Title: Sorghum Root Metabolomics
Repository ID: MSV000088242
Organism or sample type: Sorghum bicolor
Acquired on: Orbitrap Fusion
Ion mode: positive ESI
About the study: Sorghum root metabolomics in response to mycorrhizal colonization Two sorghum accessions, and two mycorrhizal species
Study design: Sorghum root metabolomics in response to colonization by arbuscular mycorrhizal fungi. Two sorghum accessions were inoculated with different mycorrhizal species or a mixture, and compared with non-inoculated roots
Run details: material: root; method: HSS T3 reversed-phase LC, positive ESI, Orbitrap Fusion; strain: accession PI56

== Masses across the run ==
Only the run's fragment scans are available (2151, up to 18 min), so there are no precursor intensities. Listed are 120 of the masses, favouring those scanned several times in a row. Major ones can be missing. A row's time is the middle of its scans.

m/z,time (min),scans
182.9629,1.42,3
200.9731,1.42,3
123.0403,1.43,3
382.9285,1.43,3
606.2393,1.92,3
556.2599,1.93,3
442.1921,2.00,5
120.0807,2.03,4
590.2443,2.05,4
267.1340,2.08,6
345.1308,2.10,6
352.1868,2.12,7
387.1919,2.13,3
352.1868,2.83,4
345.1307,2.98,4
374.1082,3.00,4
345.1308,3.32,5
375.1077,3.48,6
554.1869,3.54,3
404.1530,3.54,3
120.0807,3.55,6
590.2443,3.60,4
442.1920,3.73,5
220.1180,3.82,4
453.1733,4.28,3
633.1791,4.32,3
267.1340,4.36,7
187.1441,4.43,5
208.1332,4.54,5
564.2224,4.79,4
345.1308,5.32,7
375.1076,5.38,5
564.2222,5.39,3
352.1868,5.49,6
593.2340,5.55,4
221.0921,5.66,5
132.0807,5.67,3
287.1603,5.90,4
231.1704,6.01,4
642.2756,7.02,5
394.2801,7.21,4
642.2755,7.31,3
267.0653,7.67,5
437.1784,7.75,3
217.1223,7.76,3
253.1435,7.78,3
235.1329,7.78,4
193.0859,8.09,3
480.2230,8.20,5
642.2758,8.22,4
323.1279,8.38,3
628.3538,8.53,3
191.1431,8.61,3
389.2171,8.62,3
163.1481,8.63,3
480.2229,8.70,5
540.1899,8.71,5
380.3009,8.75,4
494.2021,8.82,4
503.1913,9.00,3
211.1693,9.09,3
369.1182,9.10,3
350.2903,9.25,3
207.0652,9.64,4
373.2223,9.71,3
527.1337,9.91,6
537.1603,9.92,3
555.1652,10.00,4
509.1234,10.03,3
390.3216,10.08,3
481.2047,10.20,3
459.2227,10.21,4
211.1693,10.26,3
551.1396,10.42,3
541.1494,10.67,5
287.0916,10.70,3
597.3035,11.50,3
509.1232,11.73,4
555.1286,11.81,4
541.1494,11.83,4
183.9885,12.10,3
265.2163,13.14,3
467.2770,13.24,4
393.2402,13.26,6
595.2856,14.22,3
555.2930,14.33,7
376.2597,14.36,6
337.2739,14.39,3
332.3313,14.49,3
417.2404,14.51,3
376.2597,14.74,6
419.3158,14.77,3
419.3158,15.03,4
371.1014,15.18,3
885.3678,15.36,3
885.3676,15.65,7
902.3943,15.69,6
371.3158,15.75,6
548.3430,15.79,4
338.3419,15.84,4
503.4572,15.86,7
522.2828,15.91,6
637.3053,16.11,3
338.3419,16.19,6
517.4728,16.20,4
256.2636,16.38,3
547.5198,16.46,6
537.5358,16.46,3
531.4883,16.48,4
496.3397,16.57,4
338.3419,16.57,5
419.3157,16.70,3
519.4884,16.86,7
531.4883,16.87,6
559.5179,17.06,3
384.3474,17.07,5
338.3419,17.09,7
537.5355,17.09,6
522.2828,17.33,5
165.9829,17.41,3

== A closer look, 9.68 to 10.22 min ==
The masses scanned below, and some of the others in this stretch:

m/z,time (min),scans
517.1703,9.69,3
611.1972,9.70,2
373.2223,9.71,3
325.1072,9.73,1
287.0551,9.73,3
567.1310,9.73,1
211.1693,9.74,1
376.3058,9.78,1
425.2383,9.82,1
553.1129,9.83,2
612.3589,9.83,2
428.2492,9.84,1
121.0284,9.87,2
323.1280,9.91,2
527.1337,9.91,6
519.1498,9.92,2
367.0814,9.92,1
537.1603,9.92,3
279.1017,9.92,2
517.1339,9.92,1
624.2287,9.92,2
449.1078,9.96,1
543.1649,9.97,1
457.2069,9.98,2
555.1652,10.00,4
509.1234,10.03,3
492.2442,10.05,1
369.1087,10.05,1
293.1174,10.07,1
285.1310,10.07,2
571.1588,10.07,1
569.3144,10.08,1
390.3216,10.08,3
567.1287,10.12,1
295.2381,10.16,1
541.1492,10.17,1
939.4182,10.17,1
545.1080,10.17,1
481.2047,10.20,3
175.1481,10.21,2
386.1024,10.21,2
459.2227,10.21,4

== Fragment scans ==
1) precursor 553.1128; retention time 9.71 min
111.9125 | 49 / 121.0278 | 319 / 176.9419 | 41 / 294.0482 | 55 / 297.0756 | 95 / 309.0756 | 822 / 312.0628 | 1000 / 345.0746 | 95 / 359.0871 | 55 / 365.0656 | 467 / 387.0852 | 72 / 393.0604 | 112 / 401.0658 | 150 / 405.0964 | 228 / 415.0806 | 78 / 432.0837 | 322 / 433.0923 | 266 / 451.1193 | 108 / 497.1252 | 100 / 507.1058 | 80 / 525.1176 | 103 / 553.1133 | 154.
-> Likely formula C31H20O10 ([M+H]+, ion C31H21O10+).

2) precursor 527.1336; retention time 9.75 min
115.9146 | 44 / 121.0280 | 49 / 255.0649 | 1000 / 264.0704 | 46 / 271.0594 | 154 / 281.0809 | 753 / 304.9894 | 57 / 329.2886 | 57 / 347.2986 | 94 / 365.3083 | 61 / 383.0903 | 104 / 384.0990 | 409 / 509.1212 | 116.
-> Losses from the precursor: H2O to 509.1212. Fragments: 509.1212 C30H21O8+, 271.0594 C15H11O5+, 255.0649 C15H11O4+. Likely formula C30H22O9 ([M+H]+, ion C30H23O9+).

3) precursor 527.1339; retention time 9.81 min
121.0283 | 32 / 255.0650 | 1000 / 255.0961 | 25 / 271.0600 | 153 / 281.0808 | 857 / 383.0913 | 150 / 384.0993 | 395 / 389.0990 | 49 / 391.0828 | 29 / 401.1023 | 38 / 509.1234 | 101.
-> Fragment formulas: 281.0808 C17H13O4+, 271.0600 C15H11O5+, 255.0650 C15H11O4+. Likely formula C30H22O9 ([M+H]+, ion C30H23O9+).

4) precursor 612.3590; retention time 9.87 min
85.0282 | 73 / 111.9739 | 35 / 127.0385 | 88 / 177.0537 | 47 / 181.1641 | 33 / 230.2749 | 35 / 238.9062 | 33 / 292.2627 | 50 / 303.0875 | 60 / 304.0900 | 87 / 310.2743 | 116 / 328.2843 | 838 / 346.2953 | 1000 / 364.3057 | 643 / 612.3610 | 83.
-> Fragments: 328.2843 C19H38NO3+, 292.2627 C19H34NO+, 127.0385 C6H7O3+, 85.0282 C4H5O2+. Likely formula C28H53NO13 ([M+H]+, ion C28H54NO13+).

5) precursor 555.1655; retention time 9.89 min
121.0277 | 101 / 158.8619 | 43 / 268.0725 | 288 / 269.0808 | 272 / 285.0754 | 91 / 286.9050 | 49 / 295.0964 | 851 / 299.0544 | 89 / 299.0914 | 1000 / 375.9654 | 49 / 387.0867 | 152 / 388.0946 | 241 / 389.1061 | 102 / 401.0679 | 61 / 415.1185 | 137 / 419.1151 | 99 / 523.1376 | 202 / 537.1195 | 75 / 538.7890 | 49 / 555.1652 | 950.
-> Losses from the precursor: CH4O to 523.1376. Small ions: 121.0277 C7H5O2+.

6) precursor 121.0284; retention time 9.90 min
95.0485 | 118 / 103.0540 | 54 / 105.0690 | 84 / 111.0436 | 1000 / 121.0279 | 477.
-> Ion formula C7H5O2+; adduct and structure open. May be an in-source fragment.

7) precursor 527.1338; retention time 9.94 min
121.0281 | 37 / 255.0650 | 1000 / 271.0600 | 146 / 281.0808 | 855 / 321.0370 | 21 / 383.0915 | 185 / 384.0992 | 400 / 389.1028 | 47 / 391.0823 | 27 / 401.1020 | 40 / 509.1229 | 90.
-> Fragments: 281.0808 C17H13O4+, 271.0600 C15H11O5+, 255.0650 C15H11O4+. Likely formula C30H22O9 ([M+H]+, ion C30H23O9+).

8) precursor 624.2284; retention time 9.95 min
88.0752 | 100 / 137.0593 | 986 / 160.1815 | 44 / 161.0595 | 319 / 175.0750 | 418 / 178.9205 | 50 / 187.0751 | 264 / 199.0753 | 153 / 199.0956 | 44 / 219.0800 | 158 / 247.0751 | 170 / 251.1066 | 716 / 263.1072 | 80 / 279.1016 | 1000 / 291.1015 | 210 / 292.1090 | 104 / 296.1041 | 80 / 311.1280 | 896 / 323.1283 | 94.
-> Peaks explained: 251.1066 C17H15O2+, 175.0750 C11H11O2+, 137.0593 C8H9O2+. Likely formula C29H34O14 ([M+NH4]+, ion C29H38NO14+). Class: 2-arylbenzofuran flavonoids.
Candidates for C29H34O14 [M+NH4]+, with the chance of each:
COc1cc(C2Oc3c(OC)cc(C=CCOC4OC(COC(=O)CC(=O)O)C(O)C(O)C4O)cc3C2CO)ccc1O (in silico) (0.10)
not listed (0.90)

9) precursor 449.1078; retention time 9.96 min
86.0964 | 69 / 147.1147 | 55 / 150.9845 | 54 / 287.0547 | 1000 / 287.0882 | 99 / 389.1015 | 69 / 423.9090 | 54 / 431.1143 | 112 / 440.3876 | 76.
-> Losses from the precursor: C6H10O5 to 287.0547. Best ion formula, uncertain: C21H21O11+. Class: Flavonoids.

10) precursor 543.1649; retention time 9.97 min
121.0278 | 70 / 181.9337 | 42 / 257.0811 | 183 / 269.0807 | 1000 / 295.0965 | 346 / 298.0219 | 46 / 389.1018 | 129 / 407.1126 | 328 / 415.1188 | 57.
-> Ranked ion formulas (unconfirmed): C26H32NaO9S+ 0.09.

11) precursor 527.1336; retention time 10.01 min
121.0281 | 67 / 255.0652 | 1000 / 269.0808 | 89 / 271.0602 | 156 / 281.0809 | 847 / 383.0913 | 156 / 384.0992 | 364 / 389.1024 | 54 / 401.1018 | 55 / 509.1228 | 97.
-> Fragments: 509.1228 C30H21O8+, 269.0808 C16H13O4+, 255.0652 C15H11O4+, 121.0281 C7H5O2+. Likely formula C30H22O9 ([M+H]+, ion C30H23O9+).

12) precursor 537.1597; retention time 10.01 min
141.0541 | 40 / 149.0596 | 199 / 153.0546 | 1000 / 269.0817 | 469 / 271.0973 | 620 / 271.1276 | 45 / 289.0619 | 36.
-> Best ion formula, uncertain: C25H29O13+. This ion alone may not settle the call.

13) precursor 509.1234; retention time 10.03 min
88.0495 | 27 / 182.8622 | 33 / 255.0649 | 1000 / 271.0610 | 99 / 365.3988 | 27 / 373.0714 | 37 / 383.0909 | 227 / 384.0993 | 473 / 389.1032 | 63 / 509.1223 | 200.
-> Best ion formula, uncertain: C30H21O8+. This ion alone may not settle the call.

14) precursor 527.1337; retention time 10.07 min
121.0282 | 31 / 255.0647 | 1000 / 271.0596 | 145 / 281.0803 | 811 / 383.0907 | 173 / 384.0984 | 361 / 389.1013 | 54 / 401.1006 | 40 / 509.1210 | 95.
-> Peaks explained: 509.1210 C30H21O8+, 389.1013 C23H17O6+, 383.0907 C24H15O5+, 281.0803 C17H13O4+, 271.0596 C15H11O5+, 255.0647 C15H11O4+. Likely formula C30H22O9 ([M+H]+, ion C30H23O9+).

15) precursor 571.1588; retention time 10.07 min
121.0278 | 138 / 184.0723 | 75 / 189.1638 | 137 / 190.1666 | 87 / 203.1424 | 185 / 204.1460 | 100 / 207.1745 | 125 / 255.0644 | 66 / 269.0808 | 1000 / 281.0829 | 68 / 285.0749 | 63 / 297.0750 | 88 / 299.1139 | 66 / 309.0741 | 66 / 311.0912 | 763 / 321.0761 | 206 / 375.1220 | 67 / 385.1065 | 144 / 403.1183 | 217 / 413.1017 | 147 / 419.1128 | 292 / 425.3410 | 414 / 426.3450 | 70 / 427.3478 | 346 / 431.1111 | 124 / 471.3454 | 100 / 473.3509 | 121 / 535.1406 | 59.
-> [2M+Na]+ of C15H14O5; best candidate, uncertain: Afzelechin, Oc1ccc(C2Oc3cc(O)cc(O)c3CC2O)cc1. This ion alone may not settle the call.

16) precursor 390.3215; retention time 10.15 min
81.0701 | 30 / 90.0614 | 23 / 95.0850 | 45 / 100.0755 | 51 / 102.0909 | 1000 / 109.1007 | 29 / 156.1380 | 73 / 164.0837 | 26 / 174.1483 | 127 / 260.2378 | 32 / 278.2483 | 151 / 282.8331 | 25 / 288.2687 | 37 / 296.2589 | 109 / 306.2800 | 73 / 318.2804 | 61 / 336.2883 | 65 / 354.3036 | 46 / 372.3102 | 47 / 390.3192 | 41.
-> Fragment formulas: 372.3102 C21H42NO4+, 336.2883 C21H38NO2+, 174.1483 C9H20NO2+, 156.1380 C9H18NO+, 102.0909 C5H12NO+, 100.0755 C5H10NO+. Likely formula C21H43NO5 ([M+H]+, ion C21H44NO5+).

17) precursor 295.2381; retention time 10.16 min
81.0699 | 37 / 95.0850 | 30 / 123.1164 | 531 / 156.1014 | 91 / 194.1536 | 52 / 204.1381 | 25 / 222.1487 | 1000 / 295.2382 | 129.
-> Fragments: 222.1487 C13H20NO2+, 156.1014 C8H14NO2+, 123.1164 C9H15+. Likely formula C17H30N2O2 ([M+H]+, ion C17H31N2O2+).
Candidates for C17H30N2O2 [M+H]+, with the chance of each:
CC1(C)CC(N2C(=O)CC(C(C)(C)C)C2=O)CC(C)(C)N1 (0.07)
CCC(C)C1CC(=O)N(C2CC(C)(C)NC(C)(C)C2)C1=O (0.05)
CCCCC1CC(=O)N(C2CC(C)(C)NC(C)(C)C2)C1=O (0.04)
CC(C)CC1CC(=O)N(C2CC(C)(C)NC(C)(C)C2)C1=O (0.03)
not listed (0.81)

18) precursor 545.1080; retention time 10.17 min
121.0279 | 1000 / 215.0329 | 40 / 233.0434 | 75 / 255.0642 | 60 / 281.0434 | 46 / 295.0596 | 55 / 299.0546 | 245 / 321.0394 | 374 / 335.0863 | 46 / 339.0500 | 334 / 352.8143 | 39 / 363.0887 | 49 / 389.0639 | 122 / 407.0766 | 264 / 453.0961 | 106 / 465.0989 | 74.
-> Fragments: 453.0961 C27H17O7+, 389.0639 C22H13O7+, 299.0546 C16H11O6+, 255.0642 C15H11O4+, 233.0434 C12H9O5+, 121.0279 C7H5O2+. Best ion formula, uncertain: C29H21O11+.

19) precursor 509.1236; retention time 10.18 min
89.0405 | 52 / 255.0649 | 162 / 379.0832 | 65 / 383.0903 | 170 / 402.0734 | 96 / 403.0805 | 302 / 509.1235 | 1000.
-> Best ion formula, uncertain: C30H21O8+.

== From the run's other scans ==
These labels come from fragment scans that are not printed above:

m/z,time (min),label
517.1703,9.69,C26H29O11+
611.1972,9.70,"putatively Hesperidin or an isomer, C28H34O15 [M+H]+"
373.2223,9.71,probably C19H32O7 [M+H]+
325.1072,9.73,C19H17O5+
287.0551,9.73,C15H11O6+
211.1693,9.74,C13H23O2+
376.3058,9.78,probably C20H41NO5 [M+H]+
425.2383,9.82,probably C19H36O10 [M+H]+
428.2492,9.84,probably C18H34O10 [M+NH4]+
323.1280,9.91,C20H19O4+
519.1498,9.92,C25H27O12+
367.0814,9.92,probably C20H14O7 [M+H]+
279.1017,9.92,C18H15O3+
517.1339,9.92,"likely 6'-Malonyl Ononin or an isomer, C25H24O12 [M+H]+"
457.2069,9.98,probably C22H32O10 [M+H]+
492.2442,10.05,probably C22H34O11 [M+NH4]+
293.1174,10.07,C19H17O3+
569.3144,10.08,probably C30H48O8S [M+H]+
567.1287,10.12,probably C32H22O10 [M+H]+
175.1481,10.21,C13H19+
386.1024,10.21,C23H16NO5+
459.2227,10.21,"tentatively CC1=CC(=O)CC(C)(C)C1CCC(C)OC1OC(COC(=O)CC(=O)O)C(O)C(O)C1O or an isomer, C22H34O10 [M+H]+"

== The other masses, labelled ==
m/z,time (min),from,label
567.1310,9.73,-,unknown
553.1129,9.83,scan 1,probably C31H20O10 [M+H]+
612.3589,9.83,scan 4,probably C28H53NO13 [M+H]+
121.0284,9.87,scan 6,probably C7H5O2+
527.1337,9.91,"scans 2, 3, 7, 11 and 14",probably C30H22O9 [M+H]+
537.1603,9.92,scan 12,tentatively C25H29O13+
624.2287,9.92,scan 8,probably C29H34O14 [M+NH4]+
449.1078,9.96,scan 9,tentatively C21H21O11+
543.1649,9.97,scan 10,unknown
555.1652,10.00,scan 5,unknown
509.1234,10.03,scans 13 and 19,tentatively C30H21O8+
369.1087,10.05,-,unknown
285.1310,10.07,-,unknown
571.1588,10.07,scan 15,"tentatively Afzelechin, C15H14O5 [2M+Na]+"
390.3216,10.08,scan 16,probably C21H43NO5 [M+H]+
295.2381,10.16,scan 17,probably C17H30N2O2 [M+H]+
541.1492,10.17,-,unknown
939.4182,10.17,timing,probably [2M+Na]+ of the molecule that gives 459.2227 (C22H34O10)
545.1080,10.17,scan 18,tentatively C29H21O11+
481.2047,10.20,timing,probably [M+Na]+ of the molecule that gives 459.2227 (C22H34O10)

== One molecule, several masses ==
- At 10.21 min, 3 masses probably come from one molecule, tentatively CC1=CC(=O)CC(C)(C)C1CCC(C)OC1OC(COC(=O)CC(=O)O)C(O)C(O)C1O or an isomer (C22H34O10): 459.2227 [M+H]+, 481.2047 [M+Na]+ and 939.4182 [2M+Na]+.